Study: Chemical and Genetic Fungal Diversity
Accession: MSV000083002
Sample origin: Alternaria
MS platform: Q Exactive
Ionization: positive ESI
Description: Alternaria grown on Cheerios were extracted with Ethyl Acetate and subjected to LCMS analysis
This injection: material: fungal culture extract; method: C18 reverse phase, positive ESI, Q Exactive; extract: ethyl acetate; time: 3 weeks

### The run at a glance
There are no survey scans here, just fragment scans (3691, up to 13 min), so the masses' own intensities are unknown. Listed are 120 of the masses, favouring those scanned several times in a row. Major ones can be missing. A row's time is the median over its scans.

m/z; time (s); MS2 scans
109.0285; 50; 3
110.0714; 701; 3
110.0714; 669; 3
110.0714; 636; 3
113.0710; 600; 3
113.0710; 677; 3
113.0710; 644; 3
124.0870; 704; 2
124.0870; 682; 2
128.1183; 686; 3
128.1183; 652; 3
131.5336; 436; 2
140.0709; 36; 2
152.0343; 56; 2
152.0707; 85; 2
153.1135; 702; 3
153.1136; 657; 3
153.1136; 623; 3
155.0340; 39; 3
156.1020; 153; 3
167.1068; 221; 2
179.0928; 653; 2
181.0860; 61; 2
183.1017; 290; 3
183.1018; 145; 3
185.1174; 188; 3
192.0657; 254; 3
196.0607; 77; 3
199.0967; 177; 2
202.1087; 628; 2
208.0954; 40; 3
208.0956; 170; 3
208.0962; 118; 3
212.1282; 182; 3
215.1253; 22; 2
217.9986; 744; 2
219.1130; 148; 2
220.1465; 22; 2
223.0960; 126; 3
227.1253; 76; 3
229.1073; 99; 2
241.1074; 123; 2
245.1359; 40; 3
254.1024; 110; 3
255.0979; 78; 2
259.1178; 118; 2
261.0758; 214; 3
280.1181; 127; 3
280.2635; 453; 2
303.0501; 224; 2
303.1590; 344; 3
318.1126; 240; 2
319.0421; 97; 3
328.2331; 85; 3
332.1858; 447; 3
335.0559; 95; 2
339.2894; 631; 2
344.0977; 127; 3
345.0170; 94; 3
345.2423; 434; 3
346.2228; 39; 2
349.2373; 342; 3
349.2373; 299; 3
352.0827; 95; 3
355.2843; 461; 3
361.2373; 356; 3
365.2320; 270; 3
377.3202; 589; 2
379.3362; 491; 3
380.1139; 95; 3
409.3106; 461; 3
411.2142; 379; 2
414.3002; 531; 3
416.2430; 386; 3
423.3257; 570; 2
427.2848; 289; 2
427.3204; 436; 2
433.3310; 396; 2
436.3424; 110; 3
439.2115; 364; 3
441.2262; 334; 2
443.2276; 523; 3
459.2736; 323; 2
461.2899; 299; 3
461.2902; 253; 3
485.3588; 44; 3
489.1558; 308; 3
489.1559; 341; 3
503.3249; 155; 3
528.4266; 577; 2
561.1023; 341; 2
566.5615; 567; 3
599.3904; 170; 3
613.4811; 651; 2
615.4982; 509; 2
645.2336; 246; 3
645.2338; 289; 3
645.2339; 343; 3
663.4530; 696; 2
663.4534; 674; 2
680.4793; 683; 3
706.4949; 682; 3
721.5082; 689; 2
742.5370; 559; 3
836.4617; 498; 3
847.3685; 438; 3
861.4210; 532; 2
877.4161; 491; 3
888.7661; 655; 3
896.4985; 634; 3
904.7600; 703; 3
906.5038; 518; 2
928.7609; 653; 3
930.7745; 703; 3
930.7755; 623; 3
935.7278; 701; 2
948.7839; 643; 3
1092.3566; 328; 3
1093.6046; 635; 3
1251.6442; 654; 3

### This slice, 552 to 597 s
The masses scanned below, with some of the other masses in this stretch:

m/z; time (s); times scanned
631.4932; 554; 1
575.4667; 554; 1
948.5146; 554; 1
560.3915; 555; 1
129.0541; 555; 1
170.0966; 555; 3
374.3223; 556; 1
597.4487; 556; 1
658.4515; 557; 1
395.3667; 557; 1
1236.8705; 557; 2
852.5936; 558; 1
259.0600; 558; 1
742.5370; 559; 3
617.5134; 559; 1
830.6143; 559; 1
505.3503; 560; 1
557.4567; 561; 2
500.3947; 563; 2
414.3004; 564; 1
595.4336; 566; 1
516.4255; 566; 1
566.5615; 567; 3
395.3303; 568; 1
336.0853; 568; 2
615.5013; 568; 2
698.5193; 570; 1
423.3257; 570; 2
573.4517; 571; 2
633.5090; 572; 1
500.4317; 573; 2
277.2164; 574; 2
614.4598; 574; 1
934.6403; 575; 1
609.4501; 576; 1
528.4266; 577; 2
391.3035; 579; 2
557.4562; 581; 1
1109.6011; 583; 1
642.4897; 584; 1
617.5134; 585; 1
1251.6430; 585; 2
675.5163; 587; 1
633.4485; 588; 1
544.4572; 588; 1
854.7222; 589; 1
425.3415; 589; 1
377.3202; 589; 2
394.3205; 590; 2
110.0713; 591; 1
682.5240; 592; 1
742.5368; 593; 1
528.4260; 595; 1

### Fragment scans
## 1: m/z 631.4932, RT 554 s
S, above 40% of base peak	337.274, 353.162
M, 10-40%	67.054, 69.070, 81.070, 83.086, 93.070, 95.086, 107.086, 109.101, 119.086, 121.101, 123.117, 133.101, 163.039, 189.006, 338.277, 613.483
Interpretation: Tentative composition C39H67O6+.
Annotated peaks:
  67.054: C5H7+
  69.070: C5H9+
  81.070: C6H9+
  83.086: C6H11+
  93.070: C7H9+
  95.086: C7H11+
  107.086: C8H11+
  109.101: C8H13+
  119.086: C9H11+
  121.101: C9H13+
  123.117: C9H15+
  133.101: C10H13+
  163.039: C9H7O3+
  337.274: C21H37O3+
  613.483: C39H65O5+ (loss of H2O)

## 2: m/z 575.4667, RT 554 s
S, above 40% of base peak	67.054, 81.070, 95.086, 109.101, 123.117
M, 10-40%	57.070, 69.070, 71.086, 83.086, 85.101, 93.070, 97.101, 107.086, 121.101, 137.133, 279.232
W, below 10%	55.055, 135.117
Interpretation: Tentative composition C36H63O5+. Likely class: Glycerolipids.
Annotated peaks:
  55.055: C4H7+
  57.070: C4H9+
  67.054: C5H7+
  69.070: C5H9+
  71.086: C5H11+
  81.070: C6H9+
  83.086: C6H11+
  85.101: C6H13+
  93.070: C7H9+
  95.086: C7H11+
  97.101: C7H13+
  107.086: C8H11+
  109.101: C8H13+
  121.101: C9H13+
  123.117: C9H15+
  135.117: C10H15+
  137.133: C10H17+
  279.232: C18H31O2+

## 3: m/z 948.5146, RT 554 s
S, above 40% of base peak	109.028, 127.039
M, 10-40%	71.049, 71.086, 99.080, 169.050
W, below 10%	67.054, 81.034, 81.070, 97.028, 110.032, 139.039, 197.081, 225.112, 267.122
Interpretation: Tentative composition C46H78NO19+.
Annotated peaks:
  71.049: C4H7O+
  71.086: C5H11+
  81.034: C5H5O+
  97.028: C5H5O2+
  99.080: C6H11O+
  109.028: C6H5O2+
  127.039: C6H7O3+
  139.039: C7H7O3+
  169.050: C8H9O4+
  197.081: C10H13O4+

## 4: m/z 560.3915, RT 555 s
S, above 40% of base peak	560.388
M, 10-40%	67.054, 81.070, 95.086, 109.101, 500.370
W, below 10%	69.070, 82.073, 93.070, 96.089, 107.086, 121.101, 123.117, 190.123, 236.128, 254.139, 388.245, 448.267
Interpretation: Candidate ion formulas, none certain: C28H54N3O8+ 0.12. Precursor loses C2H4O2 to 500.370. By mass alone: 123.117 C9H15+, 121.101 C9H13+, 109.101 C8H13+, 107.086 C8H11+, 95.086 C7H11+, 93.070 C7H9+, 81.070 C6H9+, 69.070 C5H9+, 67.054 C5H7+.

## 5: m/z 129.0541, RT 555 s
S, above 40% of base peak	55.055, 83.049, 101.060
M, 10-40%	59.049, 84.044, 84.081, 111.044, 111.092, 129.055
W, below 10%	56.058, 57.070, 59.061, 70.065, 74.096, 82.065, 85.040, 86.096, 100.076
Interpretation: Precursor loses H2O to 111.044, CO to 101.060, CH2O2 to 83.049, C2H2O3 to 55.055. By mass alone: 111.044 C6H7O2+, 101.060 C5H9O2+, 85.040 C3H5N2O+, 84.044 C4H6NO+, 83.049 C5H7O+, 59.061 C2H7N2+, 59.049 C3H7O+, 55.055 C4H7+. Often a marker: 84.044 (glutamate or glutamine fragment); isomers are possible.

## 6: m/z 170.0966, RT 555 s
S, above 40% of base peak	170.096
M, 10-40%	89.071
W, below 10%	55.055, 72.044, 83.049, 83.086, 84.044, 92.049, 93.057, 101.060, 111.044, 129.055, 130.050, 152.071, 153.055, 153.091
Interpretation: The ion is C12H12N+.

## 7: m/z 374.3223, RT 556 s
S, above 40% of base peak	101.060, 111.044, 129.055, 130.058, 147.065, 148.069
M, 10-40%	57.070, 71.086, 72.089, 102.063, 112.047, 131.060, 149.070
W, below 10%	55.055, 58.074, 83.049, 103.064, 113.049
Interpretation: By mass alone: 147.065 C6H11O4+, 129.055 C6H9O3+, 111.044 C6H7O2+, 101.060 C5H9O2+, 83.049 C5H7O+, 71.086 C5H11+, 57.070 C4H9+, 55.055 C4H7+.

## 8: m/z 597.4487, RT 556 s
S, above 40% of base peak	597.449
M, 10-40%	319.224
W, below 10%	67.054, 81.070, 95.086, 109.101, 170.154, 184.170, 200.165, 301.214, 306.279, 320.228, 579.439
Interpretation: Tentative composition C36H62NaO5+.
Annotated peaks:
  81.070: C6H9+
  95.086: C7H11+
  301.214: C18H30NaO2+
  319.224: C18H32NaO3+
  597.449: precursor
Ranked candidates for C36H62O5 [M+Na]+:
  CCC=CCC=CCC(O)CCCCCCCCC(=O)OC(CC=CCC=CCC)CCCCCCCCC(=O)O, p=10%
  CCC=CCCC(O)CC=CCCCCCCCC(=O)OC(CC=CCCCCCCCC(=O)O)CCC=CCC, p=5%
  not listed, p=85%

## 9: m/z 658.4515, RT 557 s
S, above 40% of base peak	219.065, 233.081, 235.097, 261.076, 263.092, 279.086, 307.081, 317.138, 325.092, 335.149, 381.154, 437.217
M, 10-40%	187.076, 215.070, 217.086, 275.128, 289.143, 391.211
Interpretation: No annotation.

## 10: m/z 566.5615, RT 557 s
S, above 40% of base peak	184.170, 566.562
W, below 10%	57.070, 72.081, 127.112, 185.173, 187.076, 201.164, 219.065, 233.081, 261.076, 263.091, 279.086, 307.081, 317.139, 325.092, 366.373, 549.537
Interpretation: Tentative composition C35H72N3O2+.
Annotated peaks:
  127.112: C8H15O+
  184.170: C11H22NO+
  366.373: C24H48NO+
  566.562: precursor

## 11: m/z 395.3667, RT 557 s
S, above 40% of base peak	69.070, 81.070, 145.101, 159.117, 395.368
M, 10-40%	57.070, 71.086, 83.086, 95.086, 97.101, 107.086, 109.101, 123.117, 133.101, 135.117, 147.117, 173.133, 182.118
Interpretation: Ion C29H47+, likely [M+H-2H2O]+ of C29H50O2; structure open. Likely class: Steroids and steroid derivatives.
Annotated peaks:
  57.070: C4H9+
  69.070: C5H9+
  71.086: C5H11+
  81.070: C6H9+
  83.086: C6H11+
  95.086: C7H11+
  97.101: C7H13+
  107.086: C8H11+
  109.101: C8H13+
  123.117: C9H15+
  133.101: C10H13+
  135.117: C10H15+
  145.101: C11H13+
  147.117: C11H15+
  159.117: C12H15+
  173.133: C13H17+
  395.368: precursor

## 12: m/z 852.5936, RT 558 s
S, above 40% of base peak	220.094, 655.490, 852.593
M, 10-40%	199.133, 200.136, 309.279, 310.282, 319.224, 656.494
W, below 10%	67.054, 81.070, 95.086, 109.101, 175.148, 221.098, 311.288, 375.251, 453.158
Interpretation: By mass alone: 81.070 C6H9+, 67.054 C5H7+.

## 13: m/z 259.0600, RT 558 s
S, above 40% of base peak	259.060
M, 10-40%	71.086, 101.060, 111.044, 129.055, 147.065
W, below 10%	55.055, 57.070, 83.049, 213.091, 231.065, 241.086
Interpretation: Tentative composition C14H11O5+.

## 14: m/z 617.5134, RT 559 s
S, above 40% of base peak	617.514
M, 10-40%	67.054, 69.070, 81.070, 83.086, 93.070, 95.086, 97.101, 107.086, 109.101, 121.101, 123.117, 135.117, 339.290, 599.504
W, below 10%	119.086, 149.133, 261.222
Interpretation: Tentative composition C39H69O5+.
Annotated peaks:
  67.054: C5H7+
  69.070: C5H9+
  81.070: C6H9+
  83.086: C6H11+
  93.070: C7H9+
  95.086: C7H11+
  97.101: C7H13+
  107.086: C8H11+
  109.101: C8H13+
  119.086: C9H11+
  121.101: C9H13+
  123.117: C9H15+
  135.117: C10H15+
  149.133: C11H17+
  261.222: C18H29O+
  339.290: C21H39O3+
  599.504: C39H67O4+ (loss of H2O)
  617.514: precursor

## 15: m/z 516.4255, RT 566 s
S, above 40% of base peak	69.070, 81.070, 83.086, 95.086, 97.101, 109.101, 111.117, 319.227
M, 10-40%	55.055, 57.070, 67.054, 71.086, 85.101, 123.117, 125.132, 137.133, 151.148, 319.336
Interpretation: Ion C29H58NO6+, likely [M+NH4]+ of C29H54O6; structure open.
Annotated peaks:
  55.055: C4H7+
  57.070: C4H9+
  67.054: C5H7+
  69.070: C5H9+
  71.086: C5H11+
  81.070: C6H9+
  83.086: C6H11+
  85.101: C6H13+
  95.086: C7H11+
  97.101: C7H13+
  109.101: C8H13+
  111.117: C8H15+
  123.117: C9H15+
  125.132: C9H17+
  137.133: C10H17+
  151.148: C11H19+
  319.336: C23H43+

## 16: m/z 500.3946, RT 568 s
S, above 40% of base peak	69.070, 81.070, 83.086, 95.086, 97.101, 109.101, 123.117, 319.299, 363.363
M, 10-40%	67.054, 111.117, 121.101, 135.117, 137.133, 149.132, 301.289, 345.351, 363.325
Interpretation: Ion C28H54NO6+, likely [M+NH4]+ of C28H50O6; structure open.
Annotated peaks:
  67.054: C5H7+
  69.070: C5H9+
  81.070: C6H9+
  83.086: C6H11+
  95.086: C7H11+
  97.101: C7H13+
  109.101: C8H13+
  111.117: C8H15+
  121.101: C9H13+
  123.117: C9H15+
  135.117: C10H15+
  137.133: C10H17+
  149.132: C11H17+
  319.299: C22H39O+
  345.351: C25H45+
  363.325: C24H43O2+
  363.363: C25H47O+

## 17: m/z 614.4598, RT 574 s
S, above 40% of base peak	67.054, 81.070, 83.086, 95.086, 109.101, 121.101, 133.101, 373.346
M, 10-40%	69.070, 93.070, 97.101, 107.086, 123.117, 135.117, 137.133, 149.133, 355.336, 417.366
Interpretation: Candidate ion formulas, none certain: C38H64NO3S+ 0.09. By mass alone: 149.133 C11H17+, 137.133 C10H17+, 135.117 C10H15+, 133.101 C10H13+, 123.117 C9H15+, 121.101 C9H13+, 109.101 C8H13+, 107.086 C8H11+, 97.101 C7H13+, 95.086 C7H11+, 93.070 C7H9+, 83.086 C6H11+, 81.070 C6H9+, 69.070 C5H9+, 67.054 C5H7+.

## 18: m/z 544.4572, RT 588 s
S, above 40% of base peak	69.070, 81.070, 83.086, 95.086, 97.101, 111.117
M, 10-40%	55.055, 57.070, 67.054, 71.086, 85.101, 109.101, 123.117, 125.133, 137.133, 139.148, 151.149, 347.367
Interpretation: Ion C31H62NO6+, likely [M+NH4]+ of C31H58O6; structure open.
Annotated peaks:
  55.055: C4H7+
  57.070: C4H9+
  67.054: C5H7+
  69.070: C5H9+
  71.086: C5H11+
  81.070: C6H9+
  83.086: C6H11+
  85.101: C6H13+
  95.086: C7H11+
  97.101: C7H13+
  109.101: C8H13+
  111.117: C8H15+
  123.117: C9H15+
  125.133: C9H17+
  137.133: C10H17+
  139.148: C10H19+
  151.149: C11H19+
  347.367: C25H47+

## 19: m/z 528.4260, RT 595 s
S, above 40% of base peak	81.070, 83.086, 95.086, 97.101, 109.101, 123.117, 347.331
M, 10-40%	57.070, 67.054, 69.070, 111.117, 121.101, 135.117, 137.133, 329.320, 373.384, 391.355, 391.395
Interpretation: Ion C30H58NO6+, likely [M+NH4]+ of C30H54O6; structure open.
Annotated peaks:
  57.070: C4H9+
  67.054: C5H7+
  69.070: C5H9+
  81.070: C6H9+
  83.086: C6H11+
  95.086: C7H11+
  97.101: C7H13+
  109.101: C8H13+
  111.117: C8H15+
  121.101: C9H13+
  123.117: C9H15+
  135.117: C10H15+
  137.133: C10H17+
  347.331: C24H43O+
  373.384: C27H49+
  391.395: C27H51O+

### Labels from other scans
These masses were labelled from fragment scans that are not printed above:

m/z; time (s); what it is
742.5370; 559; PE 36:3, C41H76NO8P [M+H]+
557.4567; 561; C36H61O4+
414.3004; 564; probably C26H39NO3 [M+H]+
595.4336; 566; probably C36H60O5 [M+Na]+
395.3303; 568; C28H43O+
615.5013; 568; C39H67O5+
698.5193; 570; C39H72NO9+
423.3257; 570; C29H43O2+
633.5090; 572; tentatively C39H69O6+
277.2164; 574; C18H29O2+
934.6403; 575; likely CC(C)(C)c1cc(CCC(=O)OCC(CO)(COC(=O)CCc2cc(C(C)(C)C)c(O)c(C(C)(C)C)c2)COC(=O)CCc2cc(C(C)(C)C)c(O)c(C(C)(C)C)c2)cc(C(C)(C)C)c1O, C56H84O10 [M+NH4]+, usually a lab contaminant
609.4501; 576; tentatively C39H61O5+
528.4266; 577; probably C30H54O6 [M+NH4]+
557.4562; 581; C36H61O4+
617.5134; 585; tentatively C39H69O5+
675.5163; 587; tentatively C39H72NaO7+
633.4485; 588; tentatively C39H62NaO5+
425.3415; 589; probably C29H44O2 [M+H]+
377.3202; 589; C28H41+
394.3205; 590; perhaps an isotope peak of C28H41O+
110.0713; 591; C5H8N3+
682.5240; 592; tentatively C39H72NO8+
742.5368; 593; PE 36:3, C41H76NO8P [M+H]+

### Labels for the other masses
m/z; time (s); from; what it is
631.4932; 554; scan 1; tentatively C39H67O6+
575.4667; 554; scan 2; tentatively C36H63O5+
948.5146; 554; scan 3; tentatively C46H78NO19+
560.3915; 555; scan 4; not assigned
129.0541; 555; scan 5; not assigned
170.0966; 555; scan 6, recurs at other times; probably C12H12N+ (perhaps background, or a peak's tail)
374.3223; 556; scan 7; not assigned
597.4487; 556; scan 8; tentatively C36H62NaO5+
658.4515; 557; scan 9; not assigned
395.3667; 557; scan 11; probably C29H50O2 [M+H-2H2O]+
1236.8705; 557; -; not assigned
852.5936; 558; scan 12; not assigned
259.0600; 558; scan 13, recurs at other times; tentatively C14H11O5+ (perhaps background, or a peak's tail)
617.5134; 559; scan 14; tentatively C39H69O5+
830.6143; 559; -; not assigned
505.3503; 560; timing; probably [M+Na]+ of the molecule that gives 500.3947 (C28H50O6)
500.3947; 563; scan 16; probably C28H50O6 [M+NH4]+
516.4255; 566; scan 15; probably C29H54O6 [M+NH4]+
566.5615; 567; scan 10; tentatively C35H72N3O2+
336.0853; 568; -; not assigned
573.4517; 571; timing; probably [M+H]+ of the molecule that gives 595.4336 (C36H60O5)
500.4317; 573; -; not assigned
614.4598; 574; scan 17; not assigned
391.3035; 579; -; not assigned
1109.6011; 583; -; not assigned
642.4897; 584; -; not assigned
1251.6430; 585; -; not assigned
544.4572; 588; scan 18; probably C31H58O6 [M+NH4]+
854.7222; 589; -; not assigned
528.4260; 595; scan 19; probably C30H54O6 [M+NH4]+

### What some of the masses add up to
- At 563 s, 2 masses probably come from one molecule, C28H50O6: 500.3947 [M+NH4]+ and 505.3503 [M+Na]+.
- At 566 s, 2 masses probably come from one molecule, C36H60O5: 595.4336 [M+Na]+ and 573.4517 [M+H]+.